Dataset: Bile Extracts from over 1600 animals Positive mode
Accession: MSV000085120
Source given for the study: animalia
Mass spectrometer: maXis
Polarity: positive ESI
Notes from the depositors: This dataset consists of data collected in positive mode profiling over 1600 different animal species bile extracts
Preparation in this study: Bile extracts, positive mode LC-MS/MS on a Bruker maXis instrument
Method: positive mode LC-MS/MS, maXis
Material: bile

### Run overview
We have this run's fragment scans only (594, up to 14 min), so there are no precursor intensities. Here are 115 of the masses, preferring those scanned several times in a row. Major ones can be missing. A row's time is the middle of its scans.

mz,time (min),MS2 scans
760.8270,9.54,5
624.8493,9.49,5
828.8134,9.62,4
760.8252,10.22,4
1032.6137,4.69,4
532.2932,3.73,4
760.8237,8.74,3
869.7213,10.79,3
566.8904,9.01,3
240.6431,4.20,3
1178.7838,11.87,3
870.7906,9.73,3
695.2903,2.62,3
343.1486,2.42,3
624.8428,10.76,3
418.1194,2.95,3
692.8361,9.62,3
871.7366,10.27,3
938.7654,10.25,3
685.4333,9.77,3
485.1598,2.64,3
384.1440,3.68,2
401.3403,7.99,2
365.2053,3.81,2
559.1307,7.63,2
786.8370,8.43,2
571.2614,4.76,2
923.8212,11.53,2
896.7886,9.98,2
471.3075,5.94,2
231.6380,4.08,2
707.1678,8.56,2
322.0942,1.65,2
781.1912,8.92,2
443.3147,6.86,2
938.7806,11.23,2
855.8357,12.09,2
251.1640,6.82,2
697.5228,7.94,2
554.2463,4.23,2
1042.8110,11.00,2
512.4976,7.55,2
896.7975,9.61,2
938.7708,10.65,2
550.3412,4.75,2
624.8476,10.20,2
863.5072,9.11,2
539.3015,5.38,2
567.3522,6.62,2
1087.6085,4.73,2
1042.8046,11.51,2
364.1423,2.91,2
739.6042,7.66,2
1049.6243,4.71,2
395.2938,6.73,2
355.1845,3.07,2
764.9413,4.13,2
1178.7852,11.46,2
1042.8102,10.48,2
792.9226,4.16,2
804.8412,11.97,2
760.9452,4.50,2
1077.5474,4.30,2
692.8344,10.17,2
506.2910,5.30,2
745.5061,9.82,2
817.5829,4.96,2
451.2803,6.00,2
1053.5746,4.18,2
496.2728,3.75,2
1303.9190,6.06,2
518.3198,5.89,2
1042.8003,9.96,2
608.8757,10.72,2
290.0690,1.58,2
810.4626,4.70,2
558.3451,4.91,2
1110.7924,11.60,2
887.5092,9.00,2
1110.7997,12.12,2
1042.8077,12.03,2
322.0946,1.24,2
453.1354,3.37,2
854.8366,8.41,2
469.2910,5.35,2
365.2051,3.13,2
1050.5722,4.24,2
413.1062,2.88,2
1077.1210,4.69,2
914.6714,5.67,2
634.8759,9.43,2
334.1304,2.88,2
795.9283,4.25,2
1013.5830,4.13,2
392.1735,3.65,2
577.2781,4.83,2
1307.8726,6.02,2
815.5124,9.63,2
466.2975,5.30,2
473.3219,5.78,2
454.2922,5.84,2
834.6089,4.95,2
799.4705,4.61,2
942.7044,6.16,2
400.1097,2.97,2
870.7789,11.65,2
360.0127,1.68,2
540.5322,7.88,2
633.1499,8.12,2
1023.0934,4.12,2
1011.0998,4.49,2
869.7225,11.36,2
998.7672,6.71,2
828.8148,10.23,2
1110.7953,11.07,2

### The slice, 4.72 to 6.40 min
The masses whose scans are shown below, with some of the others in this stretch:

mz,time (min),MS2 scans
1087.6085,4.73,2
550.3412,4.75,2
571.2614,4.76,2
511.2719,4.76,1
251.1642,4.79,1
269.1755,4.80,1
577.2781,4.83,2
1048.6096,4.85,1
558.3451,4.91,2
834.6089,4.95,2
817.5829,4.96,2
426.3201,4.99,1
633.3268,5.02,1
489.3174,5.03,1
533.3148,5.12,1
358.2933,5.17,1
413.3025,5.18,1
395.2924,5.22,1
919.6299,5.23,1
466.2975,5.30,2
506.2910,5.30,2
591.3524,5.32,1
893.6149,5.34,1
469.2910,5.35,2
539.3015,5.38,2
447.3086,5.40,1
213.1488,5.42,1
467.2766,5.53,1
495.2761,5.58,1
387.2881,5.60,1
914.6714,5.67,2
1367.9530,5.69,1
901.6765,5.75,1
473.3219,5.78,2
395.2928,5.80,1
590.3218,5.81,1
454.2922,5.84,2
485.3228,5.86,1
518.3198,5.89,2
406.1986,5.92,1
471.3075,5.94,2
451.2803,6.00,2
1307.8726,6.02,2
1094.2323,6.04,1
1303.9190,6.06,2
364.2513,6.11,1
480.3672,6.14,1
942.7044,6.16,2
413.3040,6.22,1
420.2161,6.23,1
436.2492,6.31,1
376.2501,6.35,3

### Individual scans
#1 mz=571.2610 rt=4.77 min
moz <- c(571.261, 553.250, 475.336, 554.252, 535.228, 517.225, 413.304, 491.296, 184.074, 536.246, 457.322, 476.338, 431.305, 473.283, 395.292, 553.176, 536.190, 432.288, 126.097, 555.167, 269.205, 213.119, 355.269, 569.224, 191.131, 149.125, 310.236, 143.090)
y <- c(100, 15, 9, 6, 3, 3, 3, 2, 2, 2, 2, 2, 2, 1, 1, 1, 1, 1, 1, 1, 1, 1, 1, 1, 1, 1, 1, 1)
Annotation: Mass differences fit H2O to 553.250, HPO3 to 491.296.

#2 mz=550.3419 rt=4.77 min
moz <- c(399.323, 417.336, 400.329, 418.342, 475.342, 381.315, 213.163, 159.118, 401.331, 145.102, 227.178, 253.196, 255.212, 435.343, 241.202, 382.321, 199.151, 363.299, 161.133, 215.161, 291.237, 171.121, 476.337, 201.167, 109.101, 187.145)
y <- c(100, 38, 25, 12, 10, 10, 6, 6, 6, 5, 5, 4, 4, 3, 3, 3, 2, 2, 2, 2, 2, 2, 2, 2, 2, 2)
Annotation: Ion formula C27H52NO8S+; adduct and structure open.

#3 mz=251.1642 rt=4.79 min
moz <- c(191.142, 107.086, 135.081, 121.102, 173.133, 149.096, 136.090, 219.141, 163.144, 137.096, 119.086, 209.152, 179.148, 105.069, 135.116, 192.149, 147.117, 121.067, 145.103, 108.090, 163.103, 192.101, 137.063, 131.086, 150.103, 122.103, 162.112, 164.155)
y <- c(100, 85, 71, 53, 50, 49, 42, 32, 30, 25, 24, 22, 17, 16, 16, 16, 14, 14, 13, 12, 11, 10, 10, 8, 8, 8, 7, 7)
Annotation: Ion C15H23O3+, likely [M+H]+ of C15H22O3; structure open. Estimated probability 0.82.
Peaks: 105.069 C8H9+; 107.086 C8H11+; 119.086 C9H11+; 121.102 C9H13+; 131.086 C10H11+; 135.081 C9H11O+; 135.116 C10H15+; 137.096 C9H13O+; 147.117 C11H15+; 149.096 C10H13O+; 173.133 C13H17+ loss of C2H6O3; 191.142 C13H19O+ loss of C2H4O2; 209.152 C13H21O2+ loss of C2H2O

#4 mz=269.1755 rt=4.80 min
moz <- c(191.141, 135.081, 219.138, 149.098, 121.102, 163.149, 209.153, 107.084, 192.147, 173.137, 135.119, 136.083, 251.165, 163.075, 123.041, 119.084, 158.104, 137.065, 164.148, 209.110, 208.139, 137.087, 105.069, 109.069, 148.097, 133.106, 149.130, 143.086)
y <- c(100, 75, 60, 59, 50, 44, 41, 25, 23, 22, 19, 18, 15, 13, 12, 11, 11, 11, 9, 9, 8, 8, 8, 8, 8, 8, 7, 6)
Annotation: Mass differences fit H2O to 251.165. Small ions: 135.081 C9H11O+.

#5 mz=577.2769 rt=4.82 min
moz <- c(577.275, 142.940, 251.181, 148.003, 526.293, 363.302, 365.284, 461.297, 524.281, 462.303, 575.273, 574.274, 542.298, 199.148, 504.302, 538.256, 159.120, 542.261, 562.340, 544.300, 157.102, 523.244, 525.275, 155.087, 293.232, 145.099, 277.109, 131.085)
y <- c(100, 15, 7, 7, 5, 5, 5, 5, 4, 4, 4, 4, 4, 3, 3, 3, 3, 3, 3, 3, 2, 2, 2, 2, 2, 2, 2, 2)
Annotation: Mass differences fit 3 H2O to 523.244. Small ions: 157.102 C12H13+, 131.085 C10H11+.

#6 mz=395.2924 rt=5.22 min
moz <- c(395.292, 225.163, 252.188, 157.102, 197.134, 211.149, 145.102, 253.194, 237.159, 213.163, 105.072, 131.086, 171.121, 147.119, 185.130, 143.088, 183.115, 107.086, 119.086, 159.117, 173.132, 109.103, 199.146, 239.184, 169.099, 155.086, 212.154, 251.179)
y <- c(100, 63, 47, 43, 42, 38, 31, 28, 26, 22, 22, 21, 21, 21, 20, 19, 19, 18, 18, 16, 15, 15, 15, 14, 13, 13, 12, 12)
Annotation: Ion formula probably C27H39O2+.

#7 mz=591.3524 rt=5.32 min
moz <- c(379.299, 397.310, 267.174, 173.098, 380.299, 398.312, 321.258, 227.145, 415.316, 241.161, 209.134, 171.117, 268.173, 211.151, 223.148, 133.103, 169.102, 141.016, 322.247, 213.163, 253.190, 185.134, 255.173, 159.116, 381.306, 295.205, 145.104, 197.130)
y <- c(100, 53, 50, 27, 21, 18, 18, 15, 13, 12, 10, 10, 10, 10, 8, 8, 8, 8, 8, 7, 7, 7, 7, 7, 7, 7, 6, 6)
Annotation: Ion formula probably C33H51O9+. Estimated probability 0.54.
Peaks: 159.116 C12H15+; 169.102 C13H13+; 171.117 C13H15+; 213.163 C16H21+; 223.148 C17H19+; 255.173 C18H23O+; 267.174 C19H23O+; 295.205 C21H27O+; 321.258 C24H33+; 379.299 C27H39O+; 397.310 C27H41O2+

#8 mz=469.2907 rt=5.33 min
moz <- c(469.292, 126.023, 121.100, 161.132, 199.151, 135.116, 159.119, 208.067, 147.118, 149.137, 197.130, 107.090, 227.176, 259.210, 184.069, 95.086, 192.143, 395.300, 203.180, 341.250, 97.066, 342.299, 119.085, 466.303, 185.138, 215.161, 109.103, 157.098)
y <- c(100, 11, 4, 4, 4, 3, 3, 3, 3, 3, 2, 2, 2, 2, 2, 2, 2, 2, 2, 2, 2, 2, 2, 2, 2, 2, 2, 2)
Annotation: Small ions: 161.132 C12H17+, 135.116 C10H15+, 119.085 C9H11+, 95.086 C7H11+.

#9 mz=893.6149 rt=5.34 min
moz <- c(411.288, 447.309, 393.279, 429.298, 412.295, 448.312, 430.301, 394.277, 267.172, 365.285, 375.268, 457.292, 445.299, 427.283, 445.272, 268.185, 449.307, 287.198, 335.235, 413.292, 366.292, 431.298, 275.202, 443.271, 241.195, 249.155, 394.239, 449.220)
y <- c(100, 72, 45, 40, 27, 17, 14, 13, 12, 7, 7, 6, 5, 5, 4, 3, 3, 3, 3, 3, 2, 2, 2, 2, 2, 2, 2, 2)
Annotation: Ion formula probably C54H85O10+. Another ion of the same compound would help confirm this. Estimated probability 0.72.
Peaks: 267.172 C19H23O+; 365.285 C26H37O+; 375.268 C27H35O+; 393.279 C27H37O2+; 411.288 C27H39O3+; 412.295 C27H40O3+•; 427.283 C27H39O4+; 429.298 C27H41O4+; 447.309 C27H43O5+; 457.292 C28H41O5+

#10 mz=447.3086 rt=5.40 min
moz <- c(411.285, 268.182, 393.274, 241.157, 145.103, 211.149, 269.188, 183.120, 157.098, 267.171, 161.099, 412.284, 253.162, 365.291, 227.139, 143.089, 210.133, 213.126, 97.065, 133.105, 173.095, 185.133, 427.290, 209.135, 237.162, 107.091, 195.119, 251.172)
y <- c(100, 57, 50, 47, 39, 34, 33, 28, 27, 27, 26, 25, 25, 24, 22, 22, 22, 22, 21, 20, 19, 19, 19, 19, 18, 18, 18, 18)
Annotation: Ion formula probably C27H43O5+. This scan alone may not settle the call.

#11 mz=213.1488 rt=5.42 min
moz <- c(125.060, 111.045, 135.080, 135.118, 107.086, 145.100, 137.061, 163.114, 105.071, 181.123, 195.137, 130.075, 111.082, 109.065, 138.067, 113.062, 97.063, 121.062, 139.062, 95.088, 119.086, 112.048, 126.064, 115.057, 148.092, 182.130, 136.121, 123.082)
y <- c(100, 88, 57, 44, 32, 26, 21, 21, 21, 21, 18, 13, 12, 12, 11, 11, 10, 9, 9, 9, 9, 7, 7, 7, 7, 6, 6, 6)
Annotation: Mass differences fit CH4O to 181.123. Small ions: 145.100 C11H13+, 125.060 C7H9O2+, 109.065 C7H9O+, 107.086 C8H11+.

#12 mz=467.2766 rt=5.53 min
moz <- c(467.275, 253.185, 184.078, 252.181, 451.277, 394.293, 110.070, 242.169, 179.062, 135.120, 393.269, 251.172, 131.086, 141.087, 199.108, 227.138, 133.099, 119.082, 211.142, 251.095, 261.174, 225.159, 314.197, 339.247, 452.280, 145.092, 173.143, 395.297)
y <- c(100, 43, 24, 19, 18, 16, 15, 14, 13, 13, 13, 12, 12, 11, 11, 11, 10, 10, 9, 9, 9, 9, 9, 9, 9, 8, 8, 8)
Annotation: Small ions: 131.086 C10H11+, 110.070 C5H8N3+.

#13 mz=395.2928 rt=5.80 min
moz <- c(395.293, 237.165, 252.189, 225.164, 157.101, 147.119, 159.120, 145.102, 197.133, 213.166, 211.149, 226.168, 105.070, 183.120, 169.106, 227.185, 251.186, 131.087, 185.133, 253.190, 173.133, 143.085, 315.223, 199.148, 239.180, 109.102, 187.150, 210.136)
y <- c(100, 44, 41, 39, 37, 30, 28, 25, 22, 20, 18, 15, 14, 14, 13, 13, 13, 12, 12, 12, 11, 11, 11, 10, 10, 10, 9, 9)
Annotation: Small ions: 173.133 C13H17+, 157.101 C12H13+, 145.102 C11H13+, 143.085 C11H11+, 109.102 C8H13+, 105.070 C8H9+.

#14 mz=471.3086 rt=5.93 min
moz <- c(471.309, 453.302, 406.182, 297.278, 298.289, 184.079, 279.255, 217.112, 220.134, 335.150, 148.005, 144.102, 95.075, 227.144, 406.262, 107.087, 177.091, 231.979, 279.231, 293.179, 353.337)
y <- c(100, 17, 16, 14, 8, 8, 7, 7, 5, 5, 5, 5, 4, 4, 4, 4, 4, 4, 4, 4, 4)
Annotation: Ion formula probably C27H44NaO5+. This scan alone may not settle the call.

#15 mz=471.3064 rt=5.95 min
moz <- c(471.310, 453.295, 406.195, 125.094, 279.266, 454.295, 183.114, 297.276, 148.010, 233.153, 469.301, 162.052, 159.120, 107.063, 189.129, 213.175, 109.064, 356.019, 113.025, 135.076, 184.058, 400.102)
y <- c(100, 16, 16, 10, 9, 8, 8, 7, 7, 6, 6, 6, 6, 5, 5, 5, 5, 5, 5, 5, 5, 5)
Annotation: Ion formula probably C27H44NaO5+. This scan alone may not settle the call.

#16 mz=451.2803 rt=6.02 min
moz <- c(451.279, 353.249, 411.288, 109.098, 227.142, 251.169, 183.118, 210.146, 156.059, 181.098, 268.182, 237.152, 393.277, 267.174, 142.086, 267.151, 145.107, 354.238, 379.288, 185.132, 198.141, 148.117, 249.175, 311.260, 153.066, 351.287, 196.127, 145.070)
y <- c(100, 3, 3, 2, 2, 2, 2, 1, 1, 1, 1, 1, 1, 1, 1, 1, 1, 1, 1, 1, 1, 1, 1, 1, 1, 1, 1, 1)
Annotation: Ion formula C27H40NaO4+; adduct and structure open. Another ion of the same compound would help confirm this.

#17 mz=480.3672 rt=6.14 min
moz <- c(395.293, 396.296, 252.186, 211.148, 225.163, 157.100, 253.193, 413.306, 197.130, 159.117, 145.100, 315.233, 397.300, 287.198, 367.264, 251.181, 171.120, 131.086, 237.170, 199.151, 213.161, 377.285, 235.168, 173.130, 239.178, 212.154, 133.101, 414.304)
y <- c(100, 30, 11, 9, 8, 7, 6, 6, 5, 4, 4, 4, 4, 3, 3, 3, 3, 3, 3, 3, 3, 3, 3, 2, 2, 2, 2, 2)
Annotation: Ion formula probably C28H50NO5+. Estimated probability 0.54.
Peaks: 157.100 C12H13+; 159.117 C12H15+; 211.148 C16H19+; 225.163 C17H21+; 252.186 C19H24+•; 253.193 C19H25+; 395.293 C27H39O2+; 413.306 C27H41O3+

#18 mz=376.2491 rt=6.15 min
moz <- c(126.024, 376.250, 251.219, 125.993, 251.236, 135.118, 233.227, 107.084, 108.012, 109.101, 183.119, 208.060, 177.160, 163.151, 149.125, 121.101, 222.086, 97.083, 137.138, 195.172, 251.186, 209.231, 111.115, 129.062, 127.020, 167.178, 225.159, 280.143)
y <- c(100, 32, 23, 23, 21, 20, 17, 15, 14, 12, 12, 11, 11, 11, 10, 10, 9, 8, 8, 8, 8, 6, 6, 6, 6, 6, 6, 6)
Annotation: Ion formula probably C19H38NO4S+. Some main peaks are unassigned, so the spectrum may be mixed.

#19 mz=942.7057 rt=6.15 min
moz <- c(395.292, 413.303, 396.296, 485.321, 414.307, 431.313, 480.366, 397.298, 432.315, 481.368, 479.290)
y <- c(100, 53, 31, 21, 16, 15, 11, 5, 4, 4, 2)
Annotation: Ion formula probably C56H96NO10+. Another ion of the same compound would help confirm this. Estimated probability 0.68.
Peaks: 395.292 C27H39O2+; 413.303 C27H41O3+; 431.313 C27H43O4+; 480.366 C28H50NO5+; 485.321 C37H41+

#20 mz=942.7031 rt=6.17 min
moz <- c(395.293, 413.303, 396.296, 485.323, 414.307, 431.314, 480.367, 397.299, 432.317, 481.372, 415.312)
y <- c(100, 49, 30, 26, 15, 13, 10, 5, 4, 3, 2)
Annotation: Ion formula probably C56H96NO10+. Another ion of the same compound would help confirm this. Estimated probability 0.79.
Peaks: 395.293 C27H39O2+; 413.303 C27H41O3+; 431.314 C27H43O4+; 480.367 C28H50NO5+; 485.323 C30H45O5+

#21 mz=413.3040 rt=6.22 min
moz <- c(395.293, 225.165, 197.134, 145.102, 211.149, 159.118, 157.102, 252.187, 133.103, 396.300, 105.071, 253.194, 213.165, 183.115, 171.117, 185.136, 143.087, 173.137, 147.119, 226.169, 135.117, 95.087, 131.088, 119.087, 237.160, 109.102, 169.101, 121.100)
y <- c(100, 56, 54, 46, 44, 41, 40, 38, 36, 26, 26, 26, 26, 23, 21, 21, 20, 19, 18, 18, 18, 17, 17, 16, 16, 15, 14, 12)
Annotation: Mass differences fit H2O to 395.293. Small ions: 171.117 C13H15+, 169.101 C13H13+, 135.117 C10H15+, 109.102 C8H13+.

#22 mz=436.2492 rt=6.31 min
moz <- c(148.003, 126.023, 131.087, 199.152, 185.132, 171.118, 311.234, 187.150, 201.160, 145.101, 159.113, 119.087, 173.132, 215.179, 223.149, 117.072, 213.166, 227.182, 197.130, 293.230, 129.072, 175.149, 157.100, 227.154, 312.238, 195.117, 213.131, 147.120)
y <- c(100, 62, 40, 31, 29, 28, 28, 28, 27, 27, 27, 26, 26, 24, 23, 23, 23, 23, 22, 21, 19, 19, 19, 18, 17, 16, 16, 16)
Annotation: Tentatively the lipid FA 22:6 amide of taurine (C24H37NO4S, [M+H]+). Estimated probability 0.76.
Peaks: 117.072 C6H13S+; 129.072 C7H13S+; 145.101 C11H13+; 147.120 C8H19S+; 157.100 C12H13+; 173.132 C13H17+; 185.132 C14H17+; 187.150 C11H23S+; 195.117 C15H15+; 199.152 C12H23S+; 213.131 C12H21OS+; 213.166 C13H25S+; 215.179 C16H23+; 227.182 C14H27S+; 293.230 C19H33S+

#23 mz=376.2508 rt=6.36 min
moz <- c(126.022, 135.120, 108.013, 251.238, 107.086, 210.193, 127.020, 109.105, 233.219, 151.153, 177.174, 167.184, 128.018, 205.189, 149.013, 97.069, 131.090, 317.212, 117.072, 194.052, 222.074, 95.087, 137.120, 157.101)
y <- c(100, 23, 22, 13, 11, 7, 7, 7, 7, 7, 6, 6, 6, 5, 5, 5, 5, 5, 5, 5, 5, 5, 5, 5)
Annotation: Probably FA 17:1 amide of taurine, C19H37NO4S, as [M+H]+. Estimated probability 0.80.
Peaks: 107.086 C8H11+; 117.072 C6H13S+; 126.022 C2H8NO3S+; 127.020 C6H7OS+; 157.101 C12H13+; 251.238 C17H31O+; 317.212 C17H33O3S+ loss of C2H5NO

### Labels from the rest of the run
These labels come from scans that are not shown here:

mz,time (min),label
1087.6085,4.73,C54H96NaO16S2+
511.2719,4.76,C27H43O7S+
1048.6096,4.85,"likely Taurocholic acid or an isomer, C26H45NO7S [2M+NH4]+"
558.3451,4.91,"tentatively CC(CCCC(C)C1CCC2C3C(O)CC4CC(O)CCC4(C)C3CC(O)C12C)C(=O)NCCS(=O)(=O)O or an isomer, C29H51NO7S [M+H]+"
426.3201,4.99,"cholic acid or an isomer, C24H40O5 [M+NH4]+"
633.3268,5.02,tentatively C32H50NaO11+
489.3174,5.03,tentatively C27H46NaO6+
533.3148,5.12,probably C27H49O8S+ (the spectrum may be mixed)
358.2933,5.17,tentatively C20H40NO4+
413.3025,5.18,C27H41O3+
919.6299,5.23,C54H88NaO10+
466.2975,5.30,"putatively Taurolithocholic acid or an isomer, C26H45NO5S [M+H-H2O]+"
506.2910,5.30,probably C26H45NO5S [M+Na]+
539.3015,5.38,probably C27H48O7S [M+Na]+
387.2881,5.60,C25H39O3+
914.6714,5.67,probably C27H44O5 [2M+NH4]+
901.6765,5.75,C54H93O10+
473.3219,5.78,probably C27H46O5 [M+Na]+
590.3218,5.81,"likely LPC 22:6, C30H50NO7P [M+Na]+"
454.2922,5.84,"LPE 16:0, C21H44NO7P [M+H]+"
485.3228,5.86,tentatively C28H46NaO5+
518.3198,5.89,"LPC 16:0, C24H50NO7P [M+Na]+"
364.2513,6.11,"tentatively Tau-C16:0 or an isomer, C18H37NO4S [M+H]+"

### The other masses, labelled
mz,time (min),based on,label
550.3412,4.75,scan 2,probably C27H52NO8S+
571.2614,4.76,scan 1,unlabelled
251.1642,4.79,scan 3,probably C15H22O3 [M+H]+
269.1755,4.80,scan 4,unlabelled
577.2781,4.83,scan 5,unlabelled
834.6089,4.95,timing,probably [2M+NH4]+ of the molecule that gives 426.3201 (cholic acid or an isomer)
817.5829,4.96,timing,probably [2M+H]+ of the molecule that gives 426.3201 (cholic acid or an isomer)
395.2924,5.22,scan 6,tentatively C27H39O2+
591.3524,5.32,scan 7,tentatively C33H51O9+
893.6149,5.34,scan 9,tentatively C54H85O10+
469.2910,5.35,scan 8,unlabelled
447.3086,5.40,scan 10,tentatively C27H43O5+
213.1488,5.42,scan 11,unlabelled
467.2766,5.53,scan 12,unlabelled
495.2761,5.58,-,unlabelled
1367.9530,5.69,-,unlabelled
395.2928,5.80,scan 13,unlabelled
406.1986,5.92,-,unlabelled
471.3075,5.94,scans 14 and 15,tentatively C27H44NaO5+
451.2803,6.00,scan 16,probably C27H40NaO4+
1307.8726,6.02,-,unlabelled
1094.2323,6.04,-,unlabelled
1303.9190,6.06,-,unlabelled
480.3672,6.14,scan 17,tentatively C28H50NO5+
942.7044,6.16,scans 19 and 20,tentatively C56H96NO10+
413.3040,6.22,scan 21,unlabelled
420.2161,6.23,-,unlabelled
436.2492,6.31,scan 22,"tentatively FA 22:6 amide of taurine, C24H37NO4S [M+H]+"
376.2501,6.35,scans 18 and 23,"likely FA 17:1 amide of taurine, C19H37NO4S [M+H]+"

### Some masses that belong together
- At 4.99 min, 3 masses probably come from one molecule, cholic acid or an isomer (C24H40O5): 426.3201 [M+NH4]+, 817.5829 [2M+H]+ and 834.6089 [2M+NH4]+.